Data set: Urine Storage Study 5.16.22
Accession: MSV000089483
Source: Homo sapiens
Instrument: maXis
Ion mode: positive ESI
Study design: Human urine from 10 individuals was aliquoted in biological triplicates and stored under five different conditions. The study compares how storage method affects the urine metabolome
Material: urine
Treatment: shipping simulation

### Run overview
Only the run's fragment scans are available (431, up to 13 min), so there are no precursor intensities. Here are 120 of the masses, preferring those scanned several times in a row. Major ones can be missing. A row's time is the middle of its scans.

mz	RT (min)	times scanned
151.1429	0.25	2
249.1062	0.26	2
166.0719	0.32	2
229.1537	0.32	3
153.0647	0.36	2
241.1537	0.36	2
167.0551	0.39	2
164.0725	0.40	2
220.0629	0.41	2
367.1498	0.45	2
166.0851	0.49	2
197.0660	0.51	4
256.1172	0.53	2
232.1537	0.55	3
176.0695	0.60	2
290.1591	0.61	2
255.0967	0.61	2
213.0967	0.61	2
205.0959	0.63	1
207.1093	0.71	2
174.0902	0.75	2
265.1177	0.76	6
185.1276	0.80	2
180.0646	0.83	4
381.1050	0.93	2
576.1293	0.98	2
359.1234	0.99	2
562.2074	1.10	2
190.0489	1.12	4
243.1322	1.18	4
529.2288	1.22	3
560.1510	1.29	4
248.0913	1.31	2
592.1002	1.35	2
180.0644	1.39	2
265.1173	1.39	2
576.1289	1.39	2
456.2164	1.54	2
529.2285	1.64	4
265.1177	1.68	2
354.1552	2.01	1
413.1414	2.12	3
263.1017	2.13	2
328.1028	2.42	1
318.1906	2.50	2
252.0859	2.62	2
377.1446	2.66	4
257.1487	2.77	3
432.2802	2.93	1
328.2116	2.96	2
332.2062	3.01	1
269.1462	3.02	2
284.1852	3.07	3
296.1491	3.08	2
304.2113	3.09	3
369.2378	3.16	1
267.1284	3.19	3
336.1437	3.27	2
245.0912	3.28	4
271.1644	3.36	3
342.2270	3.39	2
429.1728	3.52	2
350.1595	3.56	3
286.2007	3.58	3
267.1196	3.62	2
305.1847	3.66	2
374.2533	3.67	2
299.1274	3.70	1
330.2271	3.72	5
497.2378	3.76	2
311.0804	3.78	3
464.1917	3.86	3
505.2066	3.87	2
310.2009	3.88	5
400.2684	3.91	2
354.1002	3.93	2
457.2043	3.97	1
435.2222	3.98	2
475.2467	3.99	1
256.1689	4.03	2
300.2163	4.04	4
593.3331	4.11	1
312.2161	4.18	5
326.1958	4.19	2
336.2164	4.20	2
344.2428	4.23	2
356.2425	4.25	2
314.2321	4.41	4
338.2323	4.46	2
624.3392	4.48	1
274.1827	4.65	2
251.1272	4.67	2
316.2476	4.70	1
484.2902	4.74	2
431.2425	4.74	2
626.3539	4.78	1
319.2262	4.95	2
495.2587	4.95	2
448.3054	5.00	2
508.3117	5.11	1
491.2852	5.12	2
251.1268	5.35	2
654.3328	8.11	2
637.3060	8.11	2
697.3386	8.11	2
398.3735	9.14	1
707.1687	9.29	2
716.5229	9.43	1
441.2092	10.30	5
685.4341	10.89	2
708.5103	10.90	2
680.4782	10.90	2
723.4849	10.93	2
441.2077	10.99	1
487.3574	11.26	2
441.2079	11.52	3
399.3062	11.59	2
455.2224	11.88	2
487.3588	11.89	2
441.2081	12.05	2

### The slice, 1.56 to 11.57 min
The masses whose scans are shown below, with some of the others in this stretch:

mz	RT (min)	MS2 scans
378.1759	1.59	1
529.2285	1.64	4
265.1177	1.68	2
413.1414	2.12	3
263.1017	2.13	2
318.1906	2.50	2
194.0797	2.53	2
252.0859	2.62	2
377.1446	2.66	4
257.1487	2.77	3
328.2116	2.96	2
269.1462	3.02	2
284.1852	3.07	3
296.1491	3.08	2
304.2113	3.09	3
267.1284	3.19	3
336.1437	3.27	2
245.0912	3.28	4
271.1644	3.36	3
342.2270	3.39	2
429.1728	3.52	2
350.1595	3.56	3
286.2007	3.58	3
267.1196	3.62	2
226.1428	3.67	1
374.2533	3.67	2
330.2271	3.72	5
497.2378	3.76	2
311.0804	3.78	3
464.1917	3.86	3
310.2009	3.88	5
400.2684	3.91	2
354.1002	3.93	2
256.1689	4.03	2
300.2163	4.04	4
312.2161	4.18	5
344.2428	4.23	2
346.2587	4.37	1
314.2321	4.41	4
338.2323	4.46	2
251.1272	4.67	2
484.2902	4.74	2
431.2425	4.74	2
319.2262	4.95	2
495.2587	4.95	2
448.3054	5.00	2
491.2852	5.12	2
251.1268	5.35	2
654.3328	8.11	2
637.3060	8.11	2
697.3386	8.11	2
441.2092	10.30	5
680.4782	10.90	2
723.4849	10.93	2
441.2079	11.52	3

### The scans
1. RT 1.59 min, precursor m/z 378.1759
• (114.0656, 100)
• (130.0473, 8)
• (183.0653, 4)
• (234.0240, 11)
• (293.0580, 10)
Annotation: No formula scored well. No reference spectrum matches.

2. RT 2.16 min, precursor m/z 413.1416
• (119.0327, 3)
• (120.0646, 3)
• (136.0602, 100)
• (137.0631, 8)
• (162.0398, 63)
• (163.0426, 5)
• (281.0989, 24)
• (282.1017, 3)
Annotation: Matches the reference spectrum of N6-Threonylcarbamoyladenosine. Formula C15H20N6O8, ion [M+H]+, structure CC(O)C(NC(=O)Nc1ncnc2c1ncn2C1OC(CO)C(O)C1O)C(=O)O.
Peak formulas, by exact mass:
119.0327: C4H7O4+
120.0646: C4H10NO3+ (*NC(C(=O)O)C(C)O)
162.0398: C6H4N5O+

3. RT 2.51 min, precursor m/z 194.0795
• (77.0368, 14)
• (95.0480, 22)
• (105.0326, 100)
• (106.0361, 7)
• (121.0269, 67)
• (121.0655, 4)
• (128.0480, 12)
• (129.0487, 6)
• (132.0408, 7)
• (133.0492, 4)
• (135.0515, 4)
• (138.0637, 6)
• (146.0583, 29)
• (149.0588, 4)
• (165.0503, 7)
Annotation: C10H12NO3+; most likely C10H11NO3 as [M+H]+. No structure assigned.
Peak formulas, by exact mass:
95.0480: C6H7O+ loss of C4H5NO2
105.0326: C7H5O+ loss of C3H7NO2
121.0269: C7H5O2+ loss of C3H7NO
128.0480: C9H6N+
146.0583: C9H8NO+ loss of CH4O2
149.0588: C9H9O2+ loss of CH3NO
Structure candidates for C10H11NO3 [M+H]+, most likely first:
Betamipron, O=C(O)CCNC(=O)c1ccccc1 (22%)
2-amino-4-oxo-4-phenylbutanoic acid, NC(CC(=O)c1ccccc1)C(=O)O (10%)
not listed (68%)

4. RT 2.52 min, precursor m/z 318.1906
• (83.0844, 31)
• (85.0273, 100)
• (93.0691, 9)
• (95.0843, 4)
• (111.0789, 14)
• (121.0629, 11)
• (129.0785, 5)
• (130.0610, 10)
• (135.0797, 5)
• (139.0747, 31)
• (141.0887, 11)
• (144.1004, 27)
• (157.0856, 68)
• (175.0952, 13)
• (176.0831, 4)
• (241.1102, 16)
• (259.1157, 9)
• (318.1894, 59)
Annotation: acylcarnitine; CAR 8:1;O2; C15H27NO6; [M+H]+. The places of the oxygens and of any double bond are not determined.
Peak formulas, by exact mass:
83.0844: C6H11+
85.0273: C4H5O2+
93.0691: C7H9+
95.0843: C7H11+
111.0789: C7H11O+
121.0629: C8H9O+
135.0797: C9H11O+
139.0747: C8H11O2+ loss of C7H17NO4
144.1004: C7H14NO2+ loss of C8H14O4
175.0952: C8H15O4+ loss of C7H13NO2
259.1157: C12H19O6+ loss of C3H9N
318.1894: precursor

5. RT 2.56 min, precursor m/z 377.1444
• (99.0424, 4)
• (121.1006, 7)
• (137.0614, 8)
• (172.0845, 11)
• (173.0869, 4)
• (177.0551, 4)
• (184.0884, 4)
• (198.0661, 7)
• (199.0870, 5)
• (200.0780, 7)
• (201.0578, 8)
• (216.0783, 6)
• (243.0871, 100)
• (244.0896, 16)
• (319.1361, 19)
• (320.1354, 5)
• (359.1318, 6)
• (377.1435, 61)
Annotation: [M+H]+ of C17H20N4O6. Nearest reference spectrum Riboflavin, Cc1cc2nc3c(=O)[nH]c(=O)nc-3n(CC(O)C(O)C(O)CO)c2cc1C; the fit is partial, so an isomer is as likely.
Peak formulas, by exact mass:
99.0424: C5H7O2+
172.0845: C10H10N3+
243.0871: C14H13NO3+•
359.1318: C17H19N4O5+ loss of H2O
377.1435: precursor

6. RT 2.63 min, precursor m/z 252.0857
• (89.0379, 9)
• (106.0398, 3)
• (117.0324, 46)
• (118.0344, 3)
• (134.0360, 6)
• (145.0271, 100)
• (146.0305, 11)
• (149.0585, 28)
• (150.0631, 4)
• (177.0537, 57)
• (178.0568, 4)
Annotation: Composition C12H14NO5+; not identified further.
Peak formulas, by exact mass:
89.0379: C7H5+ loss of C5H9NO5
117.0324: C8H5O+ loss of C4H9NO4
145.0271: C9H5O2+ loss of C3H9NO3
149.0585: C9H9O2+ loss of C3H5NO3
177.0537: C10H9O3+ loss of C2H5NO2

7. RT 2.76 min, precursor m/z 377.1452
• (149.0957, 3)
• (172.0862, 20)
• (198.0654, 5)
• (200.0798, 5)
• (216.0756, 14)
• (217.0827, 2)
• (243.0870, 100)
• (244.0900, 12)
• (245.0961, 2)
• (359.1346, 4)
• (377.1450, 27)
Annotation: Tentative: Riboflavin (C17H20N4O6, [M+H]+), Cc1cc2nc3c(=O)[nH]c(=O)nc-3n(CC(O)C(O)C(O)CO)c2cc1C, or a close isomer.
Peak formulas, by exact mass:
172.0862: C10H10N3+
200.0798: C11H10N3O+ loss of C6H11NO5
216.0756: C11H10N3O2+ loss of C6H11NO4
243.0870: C14H13NO3+•
377.1450: precursor

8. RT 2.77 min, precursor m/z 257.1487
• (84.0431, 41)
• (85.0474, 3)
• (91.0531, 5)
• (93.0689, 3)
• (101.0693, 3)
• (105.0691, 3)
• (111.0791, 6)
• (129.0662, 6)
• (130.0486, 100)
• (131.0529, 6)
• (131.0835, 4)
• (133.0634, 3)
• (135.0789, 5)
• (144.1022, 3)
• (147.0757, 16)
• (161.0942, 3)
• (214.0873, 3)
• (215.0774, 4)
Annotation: C12H21N2O4+; most likely C12H20N2O4 as [M+H]+. No structure assigned.
Peak formulas, by exact mass:
84.0431: C4H6NO+ loss of C8H15NO3
91.0531: C7H7+ loss of C5H14N2O4
111.0791: C7H11O+ loss of C5H10N2O3
130.0486: C5H8NO3+ loss of C7H13NO
135.0789: C9H11O+ loss of C3H10N2O3
147.0757: C5H11N2O3+ loss of C7H10O
Structure candidates for C12H20N2O4 [M+H]+, most likely first:
N(2)-[(2E)-3-methylhex-2-enoyl]-glutamine, CCCC(C)=CC(=O)NC(CCC(N)=O)C(=O)O (15%)
5-amino-2-(hept-2-enoylamino)-5-oxopentanoic acid, CCCCC=CC(=O)NC(CCC(N)=O)C(=O)O (in silico) (14%)
not listed (71%)

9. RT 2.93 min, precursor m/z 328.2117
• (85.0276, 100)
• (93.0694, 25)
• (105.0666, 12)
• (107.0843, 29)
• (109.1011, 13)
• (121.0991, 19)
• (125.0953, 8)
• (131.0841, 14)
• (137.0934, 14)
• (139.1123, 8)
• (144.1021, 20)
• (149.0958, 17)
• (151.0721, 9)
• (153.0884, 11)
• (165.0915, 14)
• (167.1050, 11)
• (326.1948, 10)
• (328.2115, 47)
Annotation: acylcarnitine; CAR 10:2;O; C17H29NO5; [M+H]+.
Peak formulas, by exact mass:
85.0276: C4H5O2+
93.0694: C7H9+
107.0843: C8H11+
109.1011: C8H13+
121.0991: C9H13+
125.0953: C8H13O+
131.0841: C10H11+
167.1050: C10H15O2+ loss of C7H15NO3
328.2115: precursor

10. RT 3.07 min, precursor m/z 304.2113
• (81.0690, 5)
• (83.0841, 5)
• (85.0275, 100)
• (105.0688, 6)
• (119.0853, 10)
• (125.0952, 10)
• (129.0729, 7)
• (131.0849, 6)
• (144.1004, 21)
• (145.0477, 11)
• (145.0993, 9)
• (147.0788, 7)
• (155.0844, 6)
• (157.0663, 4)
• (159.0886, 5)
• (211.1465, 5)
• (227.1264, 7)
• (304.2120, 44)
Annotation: Lipid: CAR 8:0;O (C15H29NO5, [M+H]+).
Peak formulas, by exact mass:
81.0690: C6H9+
83.0841: C6H11+
85.0275: C4H5O2+
105.0688: C8H9+
119.0853: C9H11+
125.0952: C8H13O+ loss of C7H17NO4
131.0849: C10H11+
144.1004: C7H14NO2+ loss of C8H16O3
145.0477: C6H9O4+ loss of C9H21NO
145.0993: C11H13+
147.0788: C10H11O+
155.0844: C12H11+
227.1264: C12H19O4+
304.2120: precursor

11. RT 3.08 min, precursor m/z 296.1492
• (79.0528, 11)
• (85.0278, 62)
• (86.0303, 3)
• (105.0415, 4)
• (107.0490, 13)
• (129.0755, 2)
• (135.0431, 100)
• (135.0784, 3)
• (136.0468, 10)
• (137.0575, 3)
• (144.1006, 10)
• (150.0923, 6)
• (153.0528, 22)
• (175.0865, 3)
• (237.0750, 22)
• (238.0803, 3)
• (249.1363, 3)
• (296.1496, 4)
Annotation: Composition C15H22NO5+; not identified further.
Peak formulas, by exact mass:
79.0528: C6H7+
85.0278: C4H5O2+
107.0490: C7H7O+ loss of C8H15NO4
135.0431: C8H7O2+ loss of C7H15NO3
144.1006: C7H14NO2+ loss of C8H8O3
153.0528: C8H9O3+ loss of C7H13NO2
296.1496: precursor

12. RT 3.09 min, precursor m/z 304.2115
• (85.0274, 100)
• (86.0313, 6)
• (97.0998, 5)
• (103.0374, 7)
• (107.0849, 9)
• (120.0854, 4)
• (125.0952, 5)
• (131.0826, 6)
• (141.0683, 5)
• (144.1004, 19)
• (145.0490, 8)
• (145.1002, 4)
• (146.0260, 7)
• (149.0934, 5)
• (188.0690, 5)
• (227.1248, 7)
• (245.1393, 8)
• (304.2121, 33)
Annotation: CAR 8:0;O, C15H29NO5, [M+H]+; acylcarnitine by its class-specific fragments.
Peak formulas, by exact mass:
85.0274: C4H5O2+
97.0998: C7H13+
103.0374: C4H7O3+
107.0849: C8H11+
125.0952: C8H13O+ loss of C7H17NO4
141.0683: C11H9+
144.1004: C7H14NO2+ loss of C8H16O3
145.0490: C6H9O4+ loss of C9H21NO
145.1002: C11H13+
227.1248: C12H19O4+
304.2121: precursor

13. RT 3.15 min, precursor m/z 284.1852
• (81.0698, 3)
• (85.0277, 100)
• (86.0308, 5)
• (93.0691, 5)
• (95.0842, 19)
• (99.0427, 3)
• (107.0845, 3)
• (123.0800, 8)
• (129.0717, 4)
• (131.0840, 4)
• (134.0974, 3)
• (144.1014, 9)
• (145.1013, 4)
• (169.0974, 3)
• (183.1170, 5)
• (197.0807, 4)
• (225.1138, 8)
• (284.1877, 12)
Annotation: Composition C15H26NO4+; not identified further.
Peak formulas, by exact mass:
85.0277: C4H5O2+ loss of C11H21NO2
93.0691: C7H9+ loss of C8H17NO4
95.0842: C7H11+ loss of C8H15NO4
123.0800: C8H11O+ loss of C7H15NO3
131.0840: C10H11+
144.1014: C7H14NO2+ loss of C8H12O2

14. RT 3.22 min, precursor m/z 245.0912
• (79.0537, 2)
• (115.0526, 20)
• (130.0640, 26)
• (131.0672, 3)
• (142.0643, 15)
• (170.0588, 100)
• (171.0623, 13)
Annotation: C13H13N2O3+; most likely C13H12N2O3 as [M+H]+. No structure assigned.
Peak formulas, by exact mass:
115.0526: C9H7+ loss of C4H6N2O3
130.0640: C9H8N+ loss of C4H5NO3
142.0643: C10H8N+ loss of C3H5NO3
170.0588: C11H8NO+ loss of C2H5NO2

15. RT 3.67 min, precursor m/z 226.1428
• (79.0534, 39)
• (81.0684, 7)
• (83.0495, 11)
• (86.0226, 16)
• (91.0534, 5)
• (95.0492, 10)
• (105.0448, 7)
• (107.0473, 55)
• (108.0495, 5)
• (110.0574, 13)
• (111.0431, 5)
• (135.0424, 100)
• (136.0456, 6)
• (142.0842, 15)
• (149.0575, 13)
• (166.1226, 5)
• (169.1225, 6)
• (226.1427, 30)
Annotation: Best ion formula, uncertain: C12H20NO3+. The call may need more than this one scan.
Peak formulas, by exact mass:
79.0534: C6H7+ loss of C6H13NO3
81.0684: C6H9+ loss of C6H11NO3
86.0226: C3H4NO2+ loss of C9H16O
91.0534: C7H7+ loss of C5H13NO3
95.0492: C6H7O+ loss of C6H13NO2
107.0473: C7H7O+ loss of C5H13NO2
111.0431: C6H7O2+ loss of C6H13NO
142.0842: C7H12NO2+ loss of C5H8O
149.0575: C9H9O2+
226.1427: precursor

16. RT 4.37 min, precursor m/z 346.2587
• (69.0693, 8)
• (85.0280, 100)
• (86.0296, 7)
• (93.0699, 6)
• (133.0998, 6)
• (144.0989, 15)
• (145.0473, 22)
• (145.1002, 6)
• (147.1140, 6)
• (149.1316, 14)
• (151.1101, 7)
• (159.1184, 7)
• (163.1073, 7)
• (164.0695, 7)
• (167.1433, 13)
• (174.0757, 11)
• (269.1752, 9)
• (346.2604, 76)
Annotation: Fragments with one fitting formula: 174.0757 C8H8N5+, 133.0998 C10H13+, 85.0280 C4H5O2+, 69.0693 C5H9+. Candidate ion formulas, none certain: C18H36NO5+, score 0.30. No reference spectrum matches.

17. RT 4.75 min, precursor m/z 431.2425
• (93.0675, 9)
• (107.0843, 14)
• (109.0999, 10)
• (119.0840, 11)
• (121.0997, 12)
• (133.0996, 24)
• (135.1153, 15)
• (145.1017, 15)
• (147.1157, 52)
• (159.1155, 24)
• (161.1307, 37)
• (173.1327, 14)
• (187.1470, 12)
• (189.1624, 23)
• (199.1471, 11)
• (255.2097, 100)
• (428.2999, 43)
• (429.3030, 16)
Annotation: Composition C25H35O6+; not identified further.
Peak formulas, by exact mass:
107.0843: C8H11+
109.0999: C8H13+
119.0840: C9H11+
121.0997: C9H13+
133.0996: C10H13+
135.1153: C10H15+
147.1157: C11H15+
159.1155: C12H15+
161.1307: C12H17+
187.1470: C14H19+
189.1624: C14H21+
199.1471: C15H19+

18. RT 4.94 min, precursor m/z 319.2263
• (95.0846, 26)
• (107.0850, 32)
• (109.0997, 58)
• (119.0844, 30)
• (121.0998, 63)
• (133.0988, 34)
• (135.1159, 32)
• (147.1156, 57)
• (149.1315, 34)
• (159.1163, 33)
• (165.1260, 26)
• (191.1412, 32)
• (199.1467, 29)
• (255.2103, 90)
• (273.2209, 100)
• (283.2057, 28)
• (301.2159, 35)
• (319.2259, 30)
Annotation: C20H31O3+; most likely C20H30O3 as [M+H]+. No structure assigned.
Peak formulas, by exact mass:
95.0846: C7H11+
107.0850: C8H11+
109.0997: C8H13+
119.0844: C9H11+
121.0998: C9H13+ loss of C11H18O3
135.1159: C10H15+ loss of C10H16O3
147.1156: C11H15+ loss of C9H16O3
149.1315: C11H17+ loss of C9H14O3
159.1163: C12H15+ loss of C8H16O3
165.1260: C11H17O+ loss of C9H14O2
191.1412: C13H19O+ loss of C7H12O2
199.1467: C15H19+ loss of C5H12O3
319.2259: precursor
Structure candidates, most likely first:
Isosteviol, CC12CCC3C(CCC4C(C)(C(=O)O)CCCC34C)(CC1=O)C2 as [M+H]+ (23%)
Steviol, C=C1CC23CCC4C(C)(C(=O)O)CCCC4(C)C2CCC1(O)C3 as [M+H]+ (12%)
C=C1CCC2C(C)(C(=O)O)CCCC2(C)C1CCC(=CCO)CO as [M+H-H2O]+ (8%)
not listed (57%)

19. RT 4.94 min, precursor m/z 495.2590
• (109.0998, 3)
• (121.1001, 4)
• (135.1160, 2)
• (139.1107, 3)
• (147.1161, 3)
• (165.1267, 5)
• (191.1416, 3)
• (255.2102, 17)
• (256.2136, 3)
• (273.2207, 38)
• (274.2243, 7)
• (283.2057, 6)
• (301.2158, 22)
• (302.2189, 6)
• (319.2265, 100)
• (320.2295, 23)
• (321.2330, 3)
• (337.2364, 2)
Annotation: Best ion formula, uncertain: C26H39O9+. Another ion of the same compound would help confirm this.

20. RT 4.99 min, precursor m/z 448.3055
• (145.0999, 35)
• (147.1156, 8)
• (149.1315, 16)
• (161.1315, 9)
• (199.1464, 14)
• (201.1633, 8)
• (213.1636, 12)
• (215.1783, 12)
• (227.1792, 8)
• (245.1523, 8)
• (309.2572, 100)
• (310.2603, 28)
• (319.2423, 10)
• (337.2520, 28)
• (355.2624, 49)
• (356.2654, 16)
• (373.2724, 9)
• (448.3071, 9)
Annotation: Best ion formula, uncertain: C26H42NO5+. This scan alone may not settle the call.

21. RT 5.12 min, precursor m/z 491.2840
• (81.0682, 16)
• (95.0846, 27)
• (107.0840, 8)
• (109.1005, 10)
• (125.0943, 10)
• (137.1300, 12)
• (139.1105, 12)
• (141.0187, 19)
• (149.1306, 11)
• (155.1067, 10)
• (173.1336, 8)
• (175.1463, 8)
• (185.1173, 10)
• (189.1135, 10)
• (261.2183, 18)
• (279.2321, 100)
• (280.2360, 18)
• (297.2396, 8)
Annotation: C24H43O10+; most likely C24H42O10 as [M+H]+. No structure assigned.

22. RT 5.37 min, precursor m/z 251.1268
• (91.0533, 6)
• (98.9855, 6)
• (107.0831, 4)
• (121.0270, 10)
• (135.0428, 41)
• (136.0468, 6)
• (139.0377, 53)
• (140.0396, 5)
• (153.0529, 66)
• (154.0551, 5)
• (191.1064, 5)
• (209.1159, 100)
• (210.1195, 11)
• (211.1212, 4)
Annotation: C14H19O4+; most likely C14H18O4 as [M+H]+. No structure assigned.
Peak formulas, by exact mass:
91.0533: C7H7+ loss of C7H12O4
121.0270: C7H5O2+ loss of C7H14O2
135.0428: C8H7O2+ loss of C6H12O2
139.0377: C7H7O3+ loss of C7H12O
153.0529: C8H9O3+ loss of C6H10O
209.1159: C12H17O3+ loss of C2H2O

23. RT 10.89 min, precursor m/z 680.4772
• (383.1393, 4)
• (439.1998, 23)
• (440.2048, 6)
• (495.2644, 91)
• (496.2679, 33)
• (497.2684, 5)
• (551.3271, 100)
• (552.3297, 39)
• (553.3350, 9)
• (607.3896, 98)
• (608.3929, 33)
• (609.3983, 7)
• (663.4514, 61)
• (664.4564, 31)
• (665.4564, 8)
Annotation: Best ion formula, uncertain: C42H67NO4P+. This scan alone may not settle the call.

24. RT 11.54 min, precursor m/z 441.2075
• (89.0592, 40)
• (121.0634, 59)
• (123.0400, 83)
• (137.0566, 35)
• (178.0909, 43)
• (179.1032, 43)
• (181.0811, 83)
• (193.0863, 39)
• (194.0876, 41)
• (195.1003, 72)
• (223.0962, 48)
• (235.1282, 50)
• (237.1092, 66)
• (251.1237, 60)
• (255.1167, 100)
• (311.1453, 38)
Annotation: C20H34NaO9+; most likely C20H34O9 as [M+Na]+. No structure assigned. This scan alone may not settle the call.
Peak formulas, by exact mass:
89.0592: C4H9O2+
121.0634: C8H9O+
123.0400: C5H8NaO2+
137.0566: C6H10NaO2+
179.1032: C9H16NaO2+
181.0811: C8H14NaO3+
195.1003: C11H15O3+
235.1282: C12H20NaO3+
237.1092: C13H17O4+
251.1237: C12H20NaO4+ loss of C8H14O5
311.1453: C16H23O6+

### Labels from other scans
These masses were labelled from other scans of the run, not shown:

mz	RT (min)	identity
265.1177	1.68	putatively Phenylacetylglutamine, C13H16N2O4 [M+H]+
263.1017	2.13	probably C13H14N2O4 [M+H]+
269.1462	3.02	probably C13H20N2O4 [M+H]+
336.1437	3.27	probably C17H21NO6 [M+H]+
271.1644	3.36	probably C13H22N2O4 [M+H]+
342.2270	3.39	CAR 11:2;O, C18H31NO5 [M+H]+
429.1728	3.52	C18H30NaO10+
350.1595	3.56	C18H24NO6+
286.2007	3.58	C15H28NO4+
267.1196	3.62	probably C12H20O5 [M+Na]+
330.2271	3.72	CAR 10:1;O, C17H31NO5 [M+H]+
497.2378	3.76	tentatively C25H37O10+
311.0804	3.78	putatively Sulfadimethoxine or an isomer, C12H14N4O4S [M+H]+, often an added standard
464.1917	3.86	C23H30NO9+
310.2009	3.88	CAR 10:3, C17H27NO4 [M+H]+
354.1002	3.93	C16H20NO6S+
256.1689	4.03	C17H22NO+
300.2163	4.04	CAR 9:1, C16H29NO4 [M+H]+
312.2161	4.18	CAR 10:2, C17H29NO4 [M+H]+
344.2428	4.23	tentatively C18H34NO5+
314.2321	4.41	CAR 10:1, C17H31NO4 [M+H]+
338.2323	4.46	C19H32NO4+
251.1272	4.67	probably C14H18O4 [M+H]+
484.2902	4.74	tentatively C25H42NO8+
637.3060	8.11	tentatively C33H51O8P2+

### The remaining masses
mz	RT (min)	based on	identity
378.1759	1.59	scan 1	unknown
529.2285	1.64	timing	probably [2M+H]+ of the molecule that gives 265.1177 (putatively Phenylacetylglutamine)
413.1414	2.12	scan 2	putatively N6-Threonylcarbamoyladenosine, C15H20N6O8 [M+H]+
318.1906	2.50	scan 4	CAR 8:1;O2, C15H27NO6 [M+H]+
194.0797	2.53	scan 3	probably C10H11NO3 [M+H]+
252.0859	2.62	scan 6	C12H14NO5+
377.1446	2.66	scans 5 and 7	tentatively Riboflavin or an isomer, C17H20N4O6 [M+H]+
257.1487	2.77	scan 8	probably C12H20N2O4 [M+H]+
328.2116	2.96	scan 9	CAR 10:2;O, C17H29NO5 [M+H]+
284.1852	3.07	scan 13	C15H26NO4+
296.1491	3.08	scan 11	C15H22NO5+
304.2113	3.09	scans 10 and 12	CAR 8:0;O, C15H29NO5 [M+H]+
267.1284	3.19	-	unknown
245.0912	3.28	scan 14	probably C13H12N2O3 [M+H]+
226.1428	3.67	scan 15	tentatively C12H20NO3+
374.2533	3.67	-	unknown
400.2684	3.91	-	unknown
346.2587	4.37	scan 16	unknown
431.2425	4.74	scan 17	C25H35O6+
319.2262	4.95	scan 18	probably C20H30O3 [M+H]+
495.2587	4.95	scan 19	tentatively C26H39O9+
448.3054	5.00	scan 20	tentatively C26H42NO5+
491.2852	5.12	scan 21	probably C24H42O10 [M+H]+
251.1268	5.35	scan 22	probably C14H18O4 [M+H]+
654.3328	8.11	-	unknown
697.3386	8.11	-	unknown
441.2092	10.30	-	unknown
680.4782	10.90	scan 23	tentatively C42H67NO4P+
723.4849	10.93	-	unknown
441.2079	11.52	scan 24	probably C20H34O9 [M+Na]+

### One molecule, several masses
- At 1.68 min, 2 masses probably come from one molecule, putatively Phenylacetylglutamine (C13H16N2O4): 265.1177 [M+H]+ and 529.2285 [2M+H]+.